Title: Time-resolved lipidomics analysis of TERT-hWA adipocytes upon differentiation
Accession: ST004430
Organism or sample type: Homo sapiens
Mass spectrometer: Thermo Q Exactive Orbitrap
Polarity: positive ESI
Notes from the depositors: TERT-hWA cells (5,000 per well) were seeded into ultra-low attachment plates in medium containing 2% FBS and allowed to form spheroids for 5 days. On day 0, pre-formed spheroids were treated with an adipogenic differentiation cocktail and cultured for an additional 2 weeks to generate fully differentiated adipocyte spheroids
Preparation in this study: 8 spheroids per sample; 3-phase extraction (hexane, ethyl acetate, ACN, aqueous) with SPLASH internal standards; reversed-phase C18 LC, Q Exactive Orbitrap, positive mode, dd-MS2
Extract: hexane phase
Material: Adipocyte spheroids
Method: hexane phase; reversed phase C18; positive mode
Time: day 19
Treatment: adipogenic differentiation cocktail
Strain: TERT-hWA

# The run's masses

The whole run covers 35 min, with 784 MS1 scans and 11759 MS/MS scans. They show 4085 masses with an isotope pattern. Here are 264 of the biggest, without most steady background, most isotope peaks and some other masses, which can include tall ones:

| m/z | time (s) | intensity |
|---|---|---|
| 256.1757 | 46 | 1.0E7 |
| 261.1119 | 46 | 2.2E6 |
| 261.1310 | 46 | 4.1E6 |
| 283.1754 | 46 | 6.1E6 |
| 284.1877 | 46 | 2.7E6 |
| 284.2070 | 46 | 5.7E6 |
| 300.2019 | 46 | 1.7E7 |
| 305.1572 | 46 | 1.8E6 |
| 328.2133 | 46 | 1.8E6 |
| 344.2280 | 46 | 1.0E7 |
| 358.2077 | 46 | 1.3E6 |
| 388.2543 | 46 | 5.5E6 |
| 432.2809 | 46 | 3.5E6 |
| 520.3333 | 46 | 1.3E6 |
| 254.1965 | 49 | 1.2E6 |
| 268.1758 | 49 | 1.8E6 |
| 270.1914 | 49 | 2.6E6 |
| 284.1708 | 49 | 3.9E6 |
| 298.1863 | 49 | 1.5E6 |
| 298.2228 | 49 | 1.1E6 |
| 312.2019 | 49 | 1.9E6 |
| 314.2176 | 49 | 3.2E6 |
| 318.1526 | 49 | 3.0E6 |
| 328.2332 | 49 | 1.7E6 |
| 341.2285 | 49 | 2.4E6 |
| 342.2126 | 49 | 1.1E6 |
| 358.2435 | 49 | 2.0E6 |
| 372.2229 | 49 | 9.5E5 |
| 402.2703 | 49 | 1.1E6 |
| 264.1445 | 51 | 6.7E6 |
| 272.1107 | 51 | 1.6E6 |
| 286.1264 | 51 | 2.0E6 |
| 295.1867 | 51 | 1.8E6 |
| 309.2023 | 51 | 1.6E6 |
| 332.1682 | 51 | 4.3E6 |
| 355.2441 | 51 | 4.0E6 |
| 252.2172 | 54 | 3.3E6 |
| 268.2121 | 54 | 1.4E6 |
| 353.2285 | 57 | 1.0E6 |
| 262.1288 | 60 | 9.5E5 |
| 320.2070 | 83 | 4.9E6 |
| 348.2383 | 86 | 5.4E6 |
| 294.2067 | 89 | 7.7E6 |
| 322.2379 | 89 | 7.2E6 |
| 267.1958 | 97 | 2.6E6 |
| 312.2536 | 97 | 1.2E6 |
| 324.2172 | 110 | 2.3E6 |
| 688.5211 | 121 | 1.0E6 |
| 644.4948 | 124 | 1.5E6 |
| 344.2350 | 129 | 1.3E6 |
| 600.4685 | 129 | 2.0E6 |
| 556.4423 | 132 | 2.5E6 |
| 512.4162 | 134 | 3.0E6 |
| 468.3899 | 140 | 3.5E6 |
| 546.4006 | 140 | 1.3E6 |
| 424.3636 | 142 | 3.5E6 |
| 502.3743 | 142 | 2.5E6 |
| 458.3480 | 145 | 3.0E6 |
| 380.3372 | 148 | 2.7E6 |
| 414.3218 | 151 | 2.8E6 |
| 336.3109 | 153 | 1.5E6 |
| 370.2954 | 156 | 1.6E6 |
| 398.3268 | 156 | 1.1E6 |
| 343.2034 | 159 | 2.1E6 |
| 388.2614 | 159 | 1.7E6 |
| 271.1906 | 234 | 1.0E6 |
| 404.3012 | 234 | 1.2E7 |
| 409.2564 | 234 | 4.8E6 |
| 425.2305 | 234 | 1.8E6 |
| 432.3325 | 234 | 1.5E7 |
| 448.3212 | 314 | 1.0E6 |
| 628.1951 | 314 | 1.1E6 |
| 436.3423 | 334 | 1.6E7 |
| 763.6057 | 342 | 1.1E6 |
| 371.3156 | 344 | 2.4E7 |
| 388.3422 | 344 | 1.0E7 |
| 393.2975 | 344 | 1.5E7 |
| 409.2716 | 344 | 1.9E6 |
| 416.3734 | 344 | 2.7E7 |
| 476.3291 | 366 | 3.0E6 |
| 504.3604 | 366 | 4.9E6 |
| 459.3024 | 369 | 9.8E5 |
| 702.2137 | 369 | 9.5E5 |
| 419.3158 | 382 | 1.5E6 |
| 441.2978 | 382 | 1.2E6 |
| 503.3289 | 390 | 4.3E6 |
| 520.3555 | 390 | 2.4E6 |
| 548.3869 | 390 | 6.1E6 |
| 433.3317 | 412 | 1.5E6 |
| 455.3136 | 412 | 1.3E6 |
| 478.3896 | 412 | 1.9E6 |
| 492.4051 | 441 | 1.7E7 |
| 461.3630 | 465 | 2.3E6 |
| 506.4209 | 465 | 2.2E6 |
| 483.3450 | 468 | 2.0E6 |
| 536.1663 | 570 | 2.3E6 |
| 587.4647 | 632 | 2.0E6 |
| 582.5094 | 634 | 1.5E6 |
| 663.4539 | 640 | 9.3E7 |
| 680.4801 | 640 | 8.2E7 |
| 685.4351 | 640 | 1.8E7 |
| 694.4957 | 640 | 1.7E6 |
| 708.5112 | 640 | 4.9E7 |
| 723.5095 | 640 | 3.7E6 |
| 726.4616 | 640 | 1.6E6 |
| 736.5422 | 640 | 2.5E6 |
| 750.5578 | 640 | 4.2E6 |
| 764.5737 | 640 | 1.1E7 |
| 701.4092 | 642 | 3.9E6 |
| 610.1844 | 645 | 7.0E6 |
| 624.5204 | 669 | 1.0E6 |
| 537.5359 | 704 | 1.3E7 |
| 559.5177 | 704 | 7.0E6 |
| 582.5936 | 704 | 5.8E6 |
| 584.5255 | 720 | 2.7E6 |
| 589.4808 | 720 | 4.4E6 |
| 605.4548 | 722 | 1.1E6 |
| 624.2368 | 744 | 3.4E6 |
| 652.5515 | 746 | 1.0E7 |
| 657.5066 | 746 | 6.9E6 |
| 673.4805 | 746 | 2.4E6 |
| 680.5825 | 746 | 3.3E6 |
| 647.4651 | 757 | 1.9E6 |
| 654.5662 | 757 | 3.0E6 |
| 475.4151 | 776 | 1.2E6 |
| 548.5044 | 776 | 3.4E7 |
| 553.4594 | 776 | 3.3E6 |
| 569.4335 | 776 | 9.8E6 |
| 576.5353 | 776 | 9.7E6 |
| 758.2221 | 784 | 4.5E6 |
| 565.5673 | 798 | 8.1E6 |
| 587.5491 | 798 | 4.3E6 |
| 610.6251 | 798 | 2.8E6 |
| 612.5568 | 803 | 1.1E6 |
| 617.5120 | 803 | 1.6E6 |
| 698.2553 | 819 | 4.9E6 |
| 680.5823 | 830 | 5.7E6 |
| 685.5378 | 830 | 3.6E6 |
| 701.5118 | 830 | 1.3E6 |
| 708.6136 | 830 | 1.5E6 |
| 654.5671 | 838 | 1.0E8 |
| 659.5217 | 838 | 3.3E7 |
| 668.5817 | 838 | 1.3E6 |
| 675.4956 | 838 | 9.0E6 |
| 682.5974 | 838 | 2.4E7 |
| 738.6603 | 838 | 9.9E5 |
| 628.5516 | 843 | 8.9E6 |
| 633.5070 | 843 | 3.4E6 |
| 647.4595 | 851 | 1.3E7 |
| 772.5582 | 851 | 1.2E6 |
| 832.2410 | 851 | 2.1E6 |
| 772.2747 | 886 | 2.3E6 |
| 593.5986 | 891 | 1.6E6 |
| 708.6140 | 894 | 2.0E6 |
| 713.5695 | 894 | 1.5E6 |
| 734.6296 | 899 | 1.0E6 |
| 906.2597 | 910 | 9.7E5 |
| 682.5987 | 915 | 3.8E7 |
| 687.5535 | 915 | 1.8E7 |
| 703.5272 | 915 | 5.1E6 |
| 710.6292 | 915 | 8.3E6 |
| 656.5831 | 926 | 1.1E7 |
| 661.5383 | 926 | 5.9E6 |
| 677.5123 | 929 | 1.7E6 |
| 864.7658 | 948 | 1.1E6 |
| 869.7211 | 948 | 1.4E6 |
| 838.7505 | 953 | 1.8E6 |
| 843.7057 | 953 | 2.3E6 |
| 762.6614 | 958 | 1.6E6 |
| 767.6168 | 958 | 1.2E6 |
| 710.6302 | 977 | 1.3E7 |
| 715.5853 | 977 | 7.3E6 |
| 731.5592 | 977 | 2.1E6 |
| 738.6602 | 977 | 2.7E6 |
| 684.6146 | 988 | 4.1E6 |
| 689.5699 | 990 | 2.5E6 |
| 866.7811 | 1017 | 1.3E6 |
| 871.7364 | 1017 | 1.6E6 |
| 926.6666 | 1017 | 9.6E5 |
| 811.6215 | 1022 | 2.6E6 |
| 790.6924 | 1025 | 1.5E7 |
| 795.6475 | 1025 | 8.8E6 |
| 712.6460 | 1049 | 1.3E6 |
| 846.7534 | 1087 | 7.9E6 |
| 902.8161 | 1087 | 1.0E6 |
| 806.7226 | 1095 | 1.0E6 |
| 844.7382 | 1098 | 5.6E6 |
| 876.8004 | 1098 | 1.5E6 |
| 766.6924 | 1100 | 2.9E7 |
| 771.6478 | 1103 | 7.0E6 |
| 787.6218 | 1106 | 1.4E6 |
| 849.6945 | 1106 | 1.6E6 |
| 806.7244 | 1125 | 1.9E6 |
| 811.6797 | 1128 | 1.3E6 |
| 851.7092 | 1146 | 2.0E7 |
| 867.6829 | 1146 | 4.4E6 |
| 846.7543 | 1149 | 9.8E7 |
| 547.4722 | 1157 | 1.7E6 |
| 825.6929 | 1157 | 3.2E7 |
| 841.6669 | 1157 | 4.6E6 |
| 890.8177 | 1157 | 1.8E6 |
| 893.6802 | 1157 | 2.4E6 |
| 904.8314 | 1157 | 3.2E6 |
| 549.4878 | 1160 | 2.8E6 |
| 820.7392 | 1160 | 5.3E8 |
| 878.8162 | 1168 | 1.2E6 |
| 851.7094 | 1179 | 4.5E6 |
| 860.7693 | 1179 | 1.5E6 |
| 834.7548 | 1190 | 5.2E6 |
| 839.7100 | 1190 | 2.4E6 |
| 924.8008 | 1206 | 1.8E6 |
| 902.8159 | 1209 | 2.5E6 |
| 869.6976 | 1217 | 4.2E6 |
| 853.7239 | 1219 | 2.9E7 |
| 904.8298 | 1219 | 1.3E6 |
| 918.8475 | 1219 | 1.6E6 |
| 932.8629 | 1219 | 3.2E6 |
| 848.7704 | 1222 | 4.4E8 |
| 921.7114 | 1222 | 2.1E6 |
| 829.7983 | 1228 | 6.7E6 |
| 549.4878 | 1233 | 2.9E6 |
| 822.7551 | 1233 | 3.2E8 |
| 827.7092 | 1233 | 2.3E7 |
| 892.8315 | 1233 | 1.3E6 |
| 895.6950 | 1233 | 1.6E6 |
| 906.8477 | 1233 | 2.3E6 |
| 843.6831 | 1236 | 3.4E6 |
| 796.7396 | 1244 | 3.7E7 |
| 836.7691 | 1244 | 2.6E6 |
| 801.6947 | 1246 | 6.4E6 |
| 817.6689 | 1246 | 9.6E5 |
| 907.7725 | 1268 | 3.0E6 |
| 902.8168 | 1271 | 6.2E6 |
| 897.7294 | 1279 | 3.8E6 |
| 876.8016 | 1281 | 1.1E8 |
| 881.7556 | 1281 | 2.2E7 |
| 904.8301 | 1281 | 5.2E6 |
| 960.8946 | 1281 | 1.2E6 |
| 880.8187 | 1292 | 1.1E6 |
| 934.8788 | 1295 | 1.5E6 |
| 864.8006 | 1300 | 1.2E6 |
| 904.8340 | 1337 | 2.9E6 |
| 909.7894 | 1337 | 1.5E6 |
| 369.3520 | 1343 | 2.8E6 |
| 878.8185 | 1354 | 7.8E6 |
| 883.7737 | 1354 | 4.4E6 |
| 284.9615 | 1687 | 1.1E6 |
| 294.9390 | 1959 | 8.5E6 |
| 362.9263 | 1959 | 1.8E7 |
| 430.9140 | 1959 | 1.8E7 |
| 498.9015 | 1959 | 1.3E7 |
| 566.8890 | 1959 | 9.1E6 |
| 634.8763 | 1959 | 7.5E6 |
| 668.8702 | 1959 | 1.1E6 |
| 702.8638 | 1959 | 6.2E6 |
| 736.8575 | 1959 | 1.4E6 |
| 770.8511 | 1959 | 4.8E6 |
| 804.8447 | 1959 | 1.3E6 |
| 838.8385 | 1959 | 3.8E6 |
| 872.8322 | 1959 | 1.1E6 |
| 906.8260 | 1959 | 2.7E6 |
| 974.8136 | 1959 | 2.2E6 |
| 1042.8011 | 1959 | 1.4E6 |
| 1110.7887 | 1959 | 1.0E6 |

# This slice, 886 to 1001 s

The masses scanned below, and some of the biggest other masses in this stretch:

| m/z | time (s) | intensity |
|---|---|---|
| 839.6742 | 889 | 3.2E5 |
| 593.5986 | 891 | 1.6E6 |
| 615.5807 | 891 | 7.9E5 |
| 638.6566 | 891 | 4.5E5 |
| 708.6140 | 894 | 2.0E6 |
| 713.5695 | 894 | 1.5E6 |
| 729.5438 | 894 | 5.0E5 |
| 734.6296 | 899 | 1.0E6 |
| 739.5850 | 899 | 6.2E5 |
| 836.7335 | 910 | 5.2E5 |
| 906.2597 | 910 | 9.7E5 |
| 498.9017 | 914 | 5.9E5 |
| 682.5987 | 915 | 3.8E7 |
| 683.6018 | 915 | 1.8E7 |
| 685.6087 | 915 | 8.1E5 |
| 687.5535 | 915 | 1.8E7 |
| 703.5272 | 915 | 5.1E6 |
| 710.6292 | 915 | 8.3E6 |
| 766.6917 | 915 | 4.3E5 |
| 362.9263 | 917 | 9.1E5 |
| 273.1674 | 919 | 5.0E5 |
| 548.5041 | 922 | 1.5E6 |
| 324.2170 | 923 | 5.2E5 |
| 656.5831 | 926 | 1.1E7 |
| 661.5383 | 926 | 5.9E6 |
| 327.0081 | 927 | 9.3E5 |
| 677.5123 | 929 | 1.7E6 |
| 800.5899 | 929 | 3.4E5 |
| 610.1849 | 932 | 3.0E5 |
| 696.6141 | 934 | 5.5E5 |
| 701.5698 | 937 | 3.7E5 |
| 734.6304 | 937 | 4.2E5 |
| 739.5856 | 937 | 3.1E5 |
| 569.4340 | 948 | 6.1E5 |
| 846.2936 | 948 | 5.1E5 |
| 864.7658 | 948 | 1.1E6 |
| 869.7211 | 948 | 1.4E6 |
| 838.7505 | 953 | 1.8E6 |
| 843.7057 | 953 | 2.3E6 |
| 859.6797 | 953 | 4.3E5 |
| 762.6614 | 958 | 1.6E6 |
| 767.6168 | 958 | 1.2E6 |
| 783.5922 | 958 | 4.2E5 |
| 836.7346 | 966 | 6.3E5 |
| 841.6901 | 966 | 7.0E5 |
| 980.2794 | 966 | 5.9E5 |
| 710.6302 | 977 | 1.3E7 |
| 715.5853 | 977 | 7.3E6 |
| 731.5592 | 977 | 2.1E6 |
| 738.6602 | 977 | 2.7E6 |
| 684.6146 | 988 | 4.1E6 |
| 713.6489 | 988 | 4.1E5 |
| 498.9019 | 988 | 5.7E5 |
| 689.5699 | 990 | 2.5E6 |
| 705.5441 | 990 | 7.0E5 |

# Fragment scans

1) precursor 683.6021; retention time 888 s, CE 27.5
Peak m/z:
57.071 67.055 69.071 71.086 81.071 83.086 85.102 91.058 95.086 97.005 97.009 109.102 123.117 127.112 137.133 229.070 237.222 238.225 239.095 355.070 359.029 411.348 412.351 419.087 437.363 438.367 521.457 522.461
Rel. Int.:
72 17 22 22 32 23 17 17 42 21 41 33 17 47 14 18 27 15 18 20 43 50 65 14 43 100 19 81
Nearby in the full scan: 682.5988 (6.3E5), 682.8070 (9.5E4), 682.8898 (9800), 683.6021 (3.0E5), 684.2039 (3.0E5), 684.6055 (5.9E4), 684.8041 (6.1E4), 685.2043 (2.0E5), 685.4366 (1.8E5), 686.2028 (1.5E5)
Composition C41H80NO6+; not identified further. (p = 0.97) Likely class: Glycerolipids. What was isolated is the M+1 isotope of that ion.

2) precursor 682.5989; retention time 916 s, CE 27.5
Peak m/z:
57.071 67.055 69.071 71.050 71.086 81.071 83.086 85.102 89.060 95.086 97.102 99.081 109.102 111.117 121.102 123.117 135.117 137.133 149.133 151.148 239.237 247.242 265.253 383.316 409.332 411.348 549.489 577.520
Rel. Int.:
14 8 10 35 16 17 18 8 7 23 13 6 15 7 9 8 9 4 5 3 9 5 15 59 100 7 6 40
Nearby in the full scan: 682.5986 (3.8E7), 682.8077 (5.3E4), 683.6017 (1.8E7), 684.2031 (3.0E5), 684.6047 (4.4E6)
[M+NH4]+ of TG 38:1, C41H76O6 (rule-based lipid annotation).
Annotated peaks:
  m/z 577.520 C37H69O4+
  m/z 549.489 C35H65O4+
  m/z 411.348 C25H47O4+
  m/z 409.332 C25H45O4+
  m/z 383.316 C23H43O4+
  m/z 265.253 C18H33O+
  m/z 247.242 C18H31+
  m/z 239.237 C16H31O+
  m/z 149.133 C11H17+
  m/z 137.133 C10H17+
  m/z 135.117 C10H15+
  m/z 123.117 C9H15+
  m/z 121.102 C9H13+
  m/z 111.117 C8H15+
  m/z 109.102 C8H13+
  m/z 99.081 C6H11O+
  m/z 97.102 C7H13+
  m/z 95.086 C7H11+
  m/z 85.102 C6H13+
  m/z 83.086 C6H11+
  m/z 81.071 C6H9+
  m/z 71.086 C5H11+
  m/z 71.050 C4H7O+
  m/z 69.071 C5H9+
  m/z 67.055 C5H7+
  m/z 57.071 C4H9+

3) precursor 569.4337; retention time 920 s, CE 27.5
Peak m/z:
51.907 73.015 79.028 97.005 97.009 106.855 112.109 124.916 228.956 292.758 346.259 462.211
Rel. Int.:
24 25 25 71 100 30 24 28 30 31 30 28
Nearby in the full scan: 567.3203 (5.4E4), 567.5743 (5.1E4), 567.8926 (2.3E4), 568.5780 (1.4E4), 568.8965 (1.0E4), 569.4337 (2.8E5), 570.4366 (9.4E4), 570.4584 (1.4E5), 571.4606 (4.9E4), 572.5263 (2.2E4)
Composition C35H62KO3+; not identified further. This ion alone may not settle the call. Much of the strong signal is not assigned to this ion.

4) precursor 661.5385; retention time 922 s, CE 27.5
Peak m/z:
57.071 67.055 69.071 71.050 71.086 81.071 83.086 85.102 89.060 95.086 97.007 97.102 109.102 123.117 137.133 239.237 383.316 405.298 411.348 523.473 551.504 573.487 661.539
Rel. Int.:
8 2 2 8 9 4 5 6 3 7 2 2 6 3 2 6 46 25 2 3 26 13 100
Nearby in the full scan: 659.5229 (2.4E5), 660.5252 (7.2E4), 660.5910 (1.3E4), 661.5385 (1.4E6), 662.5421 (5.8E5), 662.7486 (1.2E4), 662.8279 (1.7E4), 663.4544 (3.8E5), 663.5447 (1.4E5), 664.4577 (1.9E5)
Ion C39H74NaO6+, likely [M+Na]+ of C39H74O6; structure open. (p = 0.99).
Annotated peaks:
  m/z 661.539 precursor
  m/z 573.487 C35H66NaO4+ (loss of C4H8O2)
  m/z 411.348 C25H47O4+
  m/z 405.298 C23H42NaO4+
  m/z 383.316 C23H43O4+
  m/z 239.237 C16H31O+
  m/z 123.117 C9H15+
  m/z 109.102 C8H13+
  m/z 97.102 C7H13+
  m/z 95.086 C7H11+
  m/z 85.102 C6H13+
  m/z 83.086 C6H11+
  m/z 81.071 C6H9+
  m/z 71.086 C5H11+
  m/z 71.050 C4H7O+
  m/z 69.071 C5H9+
  m/z 67.055 C5H7+
  m/z 57.071 C4H9+

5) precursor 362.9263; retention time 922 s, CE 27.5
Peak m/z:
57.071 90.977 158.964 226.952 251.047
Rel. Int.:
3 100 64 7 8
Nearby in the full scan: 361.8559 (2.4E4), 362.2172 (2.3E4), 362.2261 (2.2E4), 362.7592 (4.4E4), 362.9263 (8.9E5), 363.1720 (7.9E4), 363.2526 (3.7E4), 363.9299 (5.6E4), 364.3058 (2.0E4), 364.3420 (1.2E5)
Likely salt cluster ion. (p = 0.94)

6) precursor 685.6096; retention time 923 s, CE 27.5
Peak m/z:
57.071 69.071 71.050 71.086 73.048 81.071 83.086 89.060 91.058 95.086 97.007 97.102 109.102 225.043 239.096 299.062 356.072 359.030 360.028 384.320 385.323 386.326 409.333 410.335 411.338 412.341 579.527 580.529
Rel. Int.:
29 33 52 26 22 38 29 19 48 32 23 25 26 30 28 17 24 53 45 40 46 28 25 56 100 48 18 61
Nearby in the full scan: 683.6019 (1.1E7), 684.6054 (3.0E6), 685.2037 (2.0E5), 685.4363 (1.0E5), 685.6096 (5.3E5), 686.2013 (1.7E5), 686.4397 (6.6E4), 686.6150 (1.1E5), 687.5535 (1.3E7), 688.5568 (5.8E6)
Low-mass fragments fit 109.102 C8H13+, 97.102 C7H13+, 95.086 C7H11+, 89.060 C4H9O2+, 83.086 C6H11+, 81.071 C6H9+, 71.086 C5H11+, 71.050 C4H7O+, 69.071 C5H9+. No confident formula. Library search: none.

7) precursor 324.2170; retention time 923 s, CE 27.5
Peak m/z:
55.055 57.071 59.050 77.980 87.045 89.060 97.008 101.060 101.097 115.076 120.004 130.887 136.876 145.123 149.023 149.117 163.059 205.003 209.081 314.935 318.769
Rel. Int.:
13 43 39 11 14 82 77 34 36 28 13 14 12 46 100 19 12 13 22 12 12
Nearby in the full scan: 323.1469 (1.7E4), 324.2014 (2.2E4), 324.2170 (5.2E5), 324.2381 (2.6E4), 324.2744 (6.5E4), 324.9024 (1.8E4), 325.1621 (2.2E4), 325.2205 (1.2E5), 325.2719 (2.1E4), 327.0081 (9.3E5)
[M+NH4]+ of C18H26O4; a weak lead is Dipentyl phthalate, CCCCCOC(=O)c1ccccc1C(=O)OCCCCC or something close to it. (p = 0.57).
Annotated peaks:
  m/z 209.081 C11H13O4+
  m/z 149.117 C7H17O3+
  m/z 149.023 C8H5O3+
  m/z 145.123 C8H17O2+
  m/z 115.076 C6H11O2+
  m/z 101.097 C6H13O+
  m/z 101.060 C5H9O2+
  m/z 87.045 C4H7O2+
  m/z 59.050 C3H7O+
  m/z 57.071 C4H9+
  m/z 55.055 C4H7+

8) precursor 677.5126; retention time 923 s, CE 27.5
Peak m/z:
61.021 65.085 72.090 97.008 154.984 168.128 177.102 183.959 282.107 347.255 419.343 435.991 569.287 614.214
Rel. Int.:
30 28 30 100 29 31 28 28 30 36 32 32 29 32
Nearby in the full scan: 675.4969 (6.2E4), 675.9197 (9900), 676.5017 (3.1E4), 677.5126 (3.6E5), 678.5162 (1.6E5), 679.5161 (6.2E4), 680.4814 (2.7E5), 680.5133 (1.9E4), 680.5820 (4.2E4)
Comes out with scan 4, and together they fit one molecule, C39H74O6, as [M+Na]+ there and [M+K]+ here. So this ion is probably C39H74KO6+.

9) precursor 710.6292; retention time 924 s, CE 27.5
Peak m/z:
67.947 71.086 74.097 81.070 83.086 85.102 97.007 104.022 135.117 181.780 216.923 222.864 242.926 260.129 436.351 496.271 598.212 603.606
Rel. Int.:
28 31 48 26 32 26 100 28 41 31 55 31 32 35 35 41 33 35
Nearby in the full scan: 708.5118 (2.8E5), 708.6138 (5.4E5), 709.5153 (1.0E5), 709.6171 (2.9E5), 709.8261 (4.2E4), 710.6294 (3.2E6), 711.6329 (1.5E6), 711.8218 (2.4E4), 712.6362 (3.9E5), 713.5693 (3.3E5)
Tentative composition C43H84NO6+. A better scan would help confirm this. Much of the strong signal is not assigned to this ion.

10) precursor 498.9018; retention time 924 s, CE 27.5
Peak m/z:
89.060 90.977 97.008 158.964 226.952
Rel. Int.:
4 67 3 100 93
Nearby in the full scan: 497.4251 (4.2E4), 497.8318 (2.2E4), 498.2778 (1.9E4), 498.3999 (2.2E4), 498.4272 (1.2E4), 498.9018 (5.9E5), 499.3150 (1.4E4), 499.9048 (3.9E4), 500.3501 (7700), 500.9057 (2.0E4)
Likely salt cluster ion. (p = 0.96)

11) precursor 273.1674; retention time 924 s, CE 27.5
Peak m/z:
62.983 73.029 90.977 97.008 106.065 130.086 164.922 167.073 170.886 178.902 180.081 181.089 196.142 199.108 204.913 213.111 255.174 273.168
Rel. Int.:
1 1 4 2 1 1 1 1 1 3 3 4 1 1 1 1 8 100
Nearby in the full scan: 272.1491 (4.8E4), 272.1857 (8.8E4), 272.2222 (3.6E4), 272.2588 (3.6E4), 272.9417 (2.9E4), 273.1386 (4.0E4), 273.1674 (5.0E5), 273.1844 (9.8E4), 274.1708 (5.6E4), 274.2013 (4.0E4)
Composition C12H26NaO5+; not identified further. This ion alone may not settle the call.

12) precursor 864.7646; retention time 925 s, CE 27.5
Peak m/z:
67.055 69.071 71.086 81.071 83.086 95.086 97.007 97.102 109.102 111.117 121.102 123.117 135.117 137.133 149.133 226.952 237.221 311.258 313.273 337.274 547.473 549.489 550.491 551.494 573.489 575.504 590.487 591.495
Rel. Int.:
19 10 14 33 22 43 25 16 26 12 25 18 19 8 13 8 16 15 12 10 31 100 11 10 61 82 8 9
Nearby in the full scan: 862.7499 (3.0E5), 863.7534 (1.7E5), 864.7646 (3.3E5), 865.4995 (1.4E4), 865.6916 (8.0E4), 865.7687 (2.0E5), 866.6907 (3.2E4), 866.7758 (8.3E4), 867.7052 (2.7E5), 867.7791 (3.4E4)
Tentative composition C53H102NO7+.
Annotated peaks:
  m/z 575.504 C37H67O4+
  m/z 549.489 C35H65O4+
  m/z 547.473 C35H63O4+
  m/z 337.274 C21H37O3+
  m/z 311.258 C19H35O3+
  m/z 237.221 C16H29O+
  m/z 149.133 C11H17+
  m/z 137.133 C10H17+
  m/z 135.117 C10H15+
  m/z 123.117 C9H15+
  m/z 121.102 C9H13+
  m/z 111.117 C8H15+
  m/z 109.102 C8H13+
  m/z 97.102 C7H13+
  m/z 95.086 C7H11+
  m/z 83.086 C6H11+
  m/z 81.071 C6H9+
  m/z 71.086 C5H11+
  m/z 69.071 C5H9+
  m/z 67.055 C5H7+

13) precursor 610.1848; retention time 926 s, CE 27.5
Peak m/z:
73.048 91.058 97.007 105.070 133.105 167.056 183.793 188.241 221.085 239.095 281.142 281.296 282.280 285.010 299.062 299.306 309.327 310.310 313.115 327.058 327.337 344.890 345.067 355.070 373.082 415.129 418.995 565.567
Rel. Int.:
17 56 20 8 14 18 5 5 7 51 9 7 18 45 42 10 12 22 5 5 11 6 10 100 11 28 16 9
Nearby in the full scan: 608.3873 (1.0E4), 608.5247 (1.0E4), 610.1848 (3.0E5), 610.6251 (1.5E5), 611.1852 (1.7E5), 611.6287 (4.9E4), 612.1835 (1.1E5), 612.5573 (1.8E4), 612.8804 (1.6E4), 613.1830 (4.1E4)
Likely siloxane background ion. (p = 0.95)

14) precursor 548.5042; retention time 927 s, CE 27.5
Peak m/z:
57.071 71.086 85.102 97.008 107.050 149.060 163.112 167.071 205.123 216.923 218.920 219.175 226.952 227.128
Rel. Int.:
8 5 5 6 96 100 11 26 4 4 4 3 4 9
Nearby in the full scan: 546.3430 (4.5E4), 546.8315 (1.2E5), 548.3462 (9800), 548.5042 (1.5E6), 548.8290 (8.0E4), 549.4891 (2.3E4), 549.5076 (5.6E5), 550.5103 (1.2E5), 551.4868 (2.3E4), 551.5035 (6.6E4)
Likely Irganox 1076, CCCCCCCCCCCCCCCCCCOC(=O)CCc1cc(C(C)(C)C)c(O)c(C(C)(C)C)c1 or a close isomer (C35H62O3, [M+NH4]+). (p = 0.83). Likely class: Fatty Acyls.
Annotated peaks:
  m/z 205.123 C13H17O2+
  m/z 167.071 C9H11O3+
  m/z 163.112 C11H15O+
  m/z 149.060 C9H9O2+
  m/z 107.050 C7H7O+
  m/z 85.102 C6H13+
  m/z 71.086 C5H11+
  m/z 57.071 C4H9+

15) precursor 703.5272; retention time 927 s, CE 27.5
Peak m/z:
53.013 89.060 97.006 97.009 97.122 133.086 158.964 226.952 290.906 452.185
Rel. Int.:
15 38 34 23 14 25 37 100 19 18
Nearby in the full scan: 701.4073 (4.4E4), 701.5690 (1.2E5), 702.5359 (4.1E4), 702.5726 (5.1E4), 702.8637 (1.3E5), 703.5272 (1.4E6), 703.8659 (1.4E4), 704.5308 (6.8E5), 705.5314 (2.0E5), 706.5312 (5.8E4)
Elutes with scan 2, and together they fit one molecule, C41H76O6, as [M+NH4]+ there and [M+K]+ here. So this ion is probably C41H76KO6+.

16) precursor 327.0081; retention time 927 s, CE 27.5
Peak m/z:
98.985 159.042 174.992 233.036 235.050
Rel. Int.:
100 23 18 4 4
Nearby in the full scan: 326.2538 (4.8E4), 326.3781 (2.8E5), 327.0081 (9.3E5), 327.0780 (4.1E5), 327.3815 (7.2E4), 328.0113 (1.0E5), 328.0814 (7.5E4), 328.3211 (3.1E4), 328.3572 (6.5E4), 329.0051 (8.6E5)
Tentative composition C9H19Cl3O4P+.

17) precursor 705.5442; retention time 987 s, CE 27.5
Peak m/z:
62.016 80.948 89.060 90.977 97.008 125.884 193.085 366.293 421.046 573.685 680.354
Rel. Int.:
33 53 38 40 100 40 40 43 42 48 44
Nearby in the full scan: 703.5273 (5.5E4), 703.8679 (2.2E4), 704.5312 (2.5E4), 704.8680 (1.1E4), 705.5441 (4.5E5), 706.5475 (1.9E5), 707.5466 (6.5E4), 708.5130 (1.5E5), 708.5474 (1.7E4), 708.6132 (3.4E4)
Composition C41H78KO6+; not identified further. This ion alone may not settle the call. Much of the strong signal is not assigned to this ion.

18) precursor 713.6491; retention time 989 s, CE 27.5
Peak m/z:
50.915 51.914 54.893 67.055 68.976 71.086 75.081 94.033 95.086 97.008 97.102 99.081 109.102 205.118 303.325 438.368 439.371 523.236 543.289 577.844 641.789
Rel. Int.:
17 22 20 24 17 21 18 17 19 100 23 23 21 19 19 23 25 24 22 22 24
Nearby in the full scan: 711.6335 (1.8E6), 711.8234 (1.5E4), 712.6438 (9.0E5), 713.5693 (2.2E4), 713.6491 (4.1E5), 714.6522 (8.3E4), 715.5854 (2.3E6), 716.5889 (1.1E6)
Low-mass fragments fit 109.102 C8H13+, 99.081 C6H11O+, 97.102 C7H13+, 95.086 C7H11+, 67.055 C5H7+. No confident formula. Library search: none.

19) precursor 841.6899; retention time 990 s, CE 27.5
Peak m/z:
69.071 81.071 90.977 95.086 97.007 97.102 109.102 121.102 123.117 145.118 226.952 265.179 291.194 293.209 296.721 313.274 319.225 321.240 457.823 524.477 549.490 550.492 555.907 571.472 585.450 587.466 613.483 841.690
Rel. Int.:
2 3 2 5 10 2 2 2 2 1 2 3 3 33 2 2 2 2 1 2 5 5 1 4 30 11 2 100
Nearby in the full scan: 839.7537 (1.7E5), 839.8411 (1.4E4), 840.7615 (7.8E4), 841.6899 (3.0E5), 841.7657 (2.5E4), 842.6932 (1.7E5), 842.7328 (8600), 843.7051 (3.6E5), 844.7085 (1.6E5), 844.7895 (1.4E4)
Tentative composition C51H94NaO7+.
Annotated peaks:
  m/z 841.690 precursor
  m/z 613.483 C37H66NaO5+
  m/z 587.466 C35H64NaO5+
  m/z 585.450 C35H62NaO5+
  m/z 571.472 C35H64NaO4+
  m/z 549.490 C35H65O4+
  m/z 321.240 C18H34NaO3+
  m/z 319.225 C18H32NaO3+
  m/z 313.274 C19H37O3+
  m/z 293.209 C16H30NaO3+
  m/z 291.194 C16H28NaO3+
  m/z 265.179 C14H26NaO3+
  m/z 123.117 C9H15+
  m/z 121.102 C9H13+
  m/z 109.102 C8H13+
  m/z 97.102 C7H13+
  m/z 95.086 C7H11+
  m/z 81.071 C6H9+
  m/z 69.071 C5H9+

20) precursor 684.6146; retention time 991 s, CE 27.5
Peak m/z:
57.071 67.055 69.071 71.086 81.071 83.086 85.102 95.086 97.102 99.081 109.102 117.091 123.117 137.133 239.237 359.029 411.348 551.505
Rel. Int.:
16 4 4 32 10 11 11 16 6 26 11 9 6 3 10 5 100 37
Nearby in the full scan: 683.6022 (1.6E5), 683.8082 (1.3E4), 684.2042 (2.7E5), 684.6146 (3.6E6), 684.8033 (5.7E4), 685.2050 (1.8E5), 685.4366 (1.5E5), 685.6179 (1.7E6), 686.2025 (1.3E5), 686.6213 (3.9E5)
Appears at about the same time as scan 17, and the two masses fit one molecule, C41H78O6, as [M+K]+ there and [M+NH4]+ here. triacylglycerol; TG 38:0; C41H78O6; [M+NH4]+.
Annotated peaks:
  m/z 551.505 C35H67O4+
  m/z 411.348 C25H47O4+
  m/z 239.237 C16H31O+
  m/z 123.117 C9H15+
  m/z 117.091 C6H13O2+
  m/z 109.102 C8H13+
  m/z 99.081 C6H11O+
  m/z 97.102 C7H13+
  m/z 95.086 C7H11+
  m/z 85.102 C6H13+
  m/z 83.086 C6H11+
  m/z 81.071 C6H9+
  m/z 71.086 C5H11+
  m/z 69.071 C5H9+
  m/z 57.071 C4H9+

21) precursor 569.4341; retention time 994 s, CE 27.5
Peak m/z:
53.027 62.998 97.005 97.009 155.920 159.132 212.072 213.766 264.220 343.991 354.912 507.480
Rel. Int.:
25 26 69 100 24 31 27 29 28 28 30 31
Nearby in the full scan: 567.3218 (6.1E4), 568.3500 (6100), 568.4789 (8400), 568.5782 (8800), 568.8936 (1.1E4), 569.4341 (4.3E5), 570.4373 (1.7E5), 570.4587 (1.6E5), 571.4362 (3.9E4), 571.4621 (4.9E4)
Composition C35H62KO3+; not identified further. This ion alone may not settle the call. Much of the strong signal is not assigned to this ion.

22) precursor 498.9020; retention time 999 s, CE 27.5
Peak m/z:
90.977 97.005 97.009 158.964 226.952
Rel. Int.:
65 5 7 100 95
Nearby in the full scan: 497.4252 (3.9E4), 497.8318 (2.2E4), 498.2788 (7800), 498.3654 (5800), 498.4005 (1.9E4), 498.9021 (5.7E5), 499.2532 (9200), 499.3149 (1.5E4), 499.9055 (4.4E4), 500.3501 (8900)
Likely salt cluster ion. (p = 0.96)

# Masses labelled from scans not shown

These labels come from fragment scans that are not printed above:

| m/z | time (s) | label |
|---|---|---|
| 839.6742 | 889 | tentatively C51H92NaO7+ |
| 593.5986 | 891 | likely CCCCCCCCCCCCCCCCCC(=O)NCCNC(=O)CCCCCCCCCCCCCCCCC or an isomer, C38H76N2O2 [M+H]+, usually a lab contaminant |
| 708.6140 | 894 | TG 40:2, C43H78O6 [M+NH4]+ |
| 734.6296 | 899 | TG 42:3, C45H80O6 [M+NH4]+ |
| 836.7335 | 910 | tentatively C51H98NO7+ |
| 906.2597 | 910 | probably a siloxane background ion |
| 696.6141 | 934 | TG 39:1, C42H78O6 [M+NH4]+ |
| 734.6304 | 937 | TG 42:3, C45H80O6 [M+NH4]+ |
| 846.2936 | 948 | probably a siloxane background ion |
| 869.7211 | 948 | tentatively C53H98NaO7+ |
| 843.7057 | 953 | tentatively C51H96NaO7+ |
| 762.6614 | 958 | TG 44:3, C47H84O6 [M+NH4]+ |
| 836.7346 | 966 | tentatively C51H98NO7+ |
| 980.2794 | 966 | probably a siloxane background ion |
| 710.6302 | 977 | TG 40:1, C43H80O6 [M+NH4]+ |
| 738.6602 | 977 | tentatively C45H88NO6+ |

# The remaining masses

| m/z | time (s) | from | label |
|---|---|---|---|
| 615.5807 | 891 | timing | probably [M+Na]+ of the molecule that gives 593.5986 (C38H76N2O2), usually a lab contaminant |
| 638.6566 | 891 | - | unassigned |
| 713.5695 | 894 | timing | probably [M+Na]+ of the molecule that gives 708.6140 (TG 40:2) |
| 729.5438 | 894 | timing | probably [M+K]+ of the molecule that gives 708.6140 (TG 40:2) |
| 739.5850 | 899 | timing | probably [M+Na]+ of the molecule that gives 734.6296 (TG 42:3) |
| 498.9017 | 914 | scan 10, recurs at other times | probably a salt cluster ion (perhaps background, or a peak's tail) |
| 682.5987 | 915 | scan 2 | TG 38:1, C41H76O6 [M+NH4]+ |
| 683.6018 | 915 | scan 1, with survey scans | probably an isotope peak of 682.5987 |
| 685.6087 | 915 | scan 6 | unassigned |
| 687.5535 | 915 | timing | probably [M+Na]+ of the molecule that gives 682.5987 (TG 38:1) |
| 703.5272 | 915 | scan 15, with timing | probably [M+K]+ of the molecule that gives 682.5987 (TG 38:1) |
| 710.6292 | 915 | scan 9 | tentatively C43H84NO6+ (the spectrum may be mixed) |
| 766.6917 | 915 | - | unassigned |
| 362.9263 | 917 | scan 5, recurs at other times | probably a salt cluster ion (perhaps background, or a peak's tail) |
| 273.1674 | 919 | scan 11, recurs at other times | probably C12H26NaO5+ (perhaps background, or a peak's tail) |
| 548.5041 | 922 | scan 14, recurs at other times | likely Irganox 1076 or an isomer, C35H62O3 [M+NH4]+, usually a lab contaminant (perhaps background, or a peak's tail) |
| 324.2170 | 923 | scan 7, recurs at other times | tentatively Dipentyl phthalate or an isomer, C18H26O4 [M+NH4]+, usually a lab contaminant (perhaps background, or a peak's tail) |
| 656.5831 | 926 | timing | probably [M+NH4]+ of the molecule that gives 661.5383 (C39H74O6) |
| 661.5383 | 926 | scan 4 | probably C39H74O6 [M+Na]+ |
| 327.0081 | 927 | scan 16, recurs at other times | tentatively C9H19Cl3O4P+ (perhaps background, or a peak's tail) |
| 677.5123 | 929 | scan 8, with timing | probably [M+K]+ of the molecule that gives 661.5383 (C39H74O6) |
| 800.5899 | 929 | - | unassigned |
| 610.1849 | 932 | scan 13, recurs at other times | probably a siloxane background ion (perhaps background, or a peak's tail) |
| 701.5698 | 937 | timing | probably [M+Na]+ of the molecule that gives 696.6141 (TG 39:1) |
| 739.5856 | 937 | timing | probably [M+Na]+ of the molecule that gives 734.6304 (TG 42:3) |
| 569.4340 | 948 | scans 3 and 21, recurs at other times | probably C35H62KO3+ (the spectrum may be mixed) (perhaps background, or a peak's tail) |
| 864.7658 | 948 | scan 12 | tentatively C53H102NO7+ |
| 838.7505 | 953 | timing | probably [M+NH4]+ of the molecule that gives 843.7057 (tentatively C51H96O7) |
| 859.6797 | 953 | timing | probably [M+K]+ of the molecule that gives 843.7057 (tentatively C51H96O7) |
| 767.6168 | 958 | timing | probably [M+Na]+ of the molecule that gives 762.6614 (TG 44:3) |
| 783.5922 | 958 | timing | probably [M+K]+ of the molecule that gives 762.6614 (TG 44:3) |
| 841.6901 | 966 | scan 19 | tentatively C51H94NaO7+ |
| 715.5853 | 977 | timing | probably [M+Na]+ of the molecule that gives 710.6302 (TG 40:1) |
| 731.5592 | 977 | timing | probably [M+K]+ of the molecule that gives 710.6302 (TG 40:1) |
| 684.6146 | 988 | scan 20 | TG 38:0, C41H78O6 [M+NH4]+ |
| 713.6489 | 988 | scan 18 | unassigned |
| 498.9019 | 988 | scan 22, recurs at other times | probably a salt cluster ion (perhaps background, or a peak's tail) |
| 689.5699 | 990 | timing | probably [M+Na]+ of the molecule that gives 684.6146 (TG 38:0) |
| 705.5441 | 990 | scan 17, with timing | probably [M+K]+ of the molecule that gives 684.6146 (TG 38:0) |

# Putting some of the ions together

- At 891 s, 2 masses probably come from one molecule, likely CCCCCCCCCCCCCCCCCC(=O)NCCNC(=O)CCCCCCCCCCCCCCCCC or an isomer (C38H76N2O2), usually a lab contaminant: 593.5986 [M+H]+ and 615.5807 [M+Na]+.
- At 894 s, 3 masses probably come from one molecule, TG 40:2 (C43H78O6): 708.6140 [M+NH4]+, 713.5695 [M+Na]+ and 729.5438 [M+K]+.
- At 899 s, 2 masses probably come from one molecule, TG 42:3 (C45H80O6): 734.6296 [M+NH4]+ and 739.5850 [M+Na]+.
- At 915 s, 3 masses probably come from one molecule, TG 38:1 (C41H76O6): 682.5987 [M+NH4]+, 687.5535 [M+Na]+ and 703.5272 [M+K]+.
- At 926 s, 3 masses probably come from one molecule, C39H74O6: 661.5383 [M+Na]+, 656.5831 [M+NH4]+ and 677.5123 [M+K]+.
- At 934 s, 2 masses probably come from one molecule, TG 39:1 (C42H78O6): 696.6141 [M+NH4]+ and 701.5698 [M+Na]+.
- At 937 s, 2 masses probably come from one molecule, TG 42:3 (C45H80O6): 734.6304 [M+NH4]+ and 739.5856 [M+Na]+.
- At 953 s, 3 masses probably come from one molecule, C51H96O7: 843.7057 [M+Na]+, 838.7505 [M+NH4]+ and 859.6797 [M+K]+.
- At 958 s, 3 masses probably come from one molecule, TG 44:3 (C47H84O6): 762.6614 [M+NH4]+, 767.6168 [M+Na]+ and 783.5922 [M+K]+.
- At 977 s, 3 masses probably come from one molecule, TG 40:1 (C43H80O6): 710.6302 [M+NH4]+, 715.5853 [M+Na]+ and 731.5592 [M+K]+.
- At 988 s, 3 masses probably come from one molecule, TG 38:0 (C41H78O6): 684.6146 [M+NH4]+, 689.5699 [M+Na]+ and 705.5441 [M+K]+.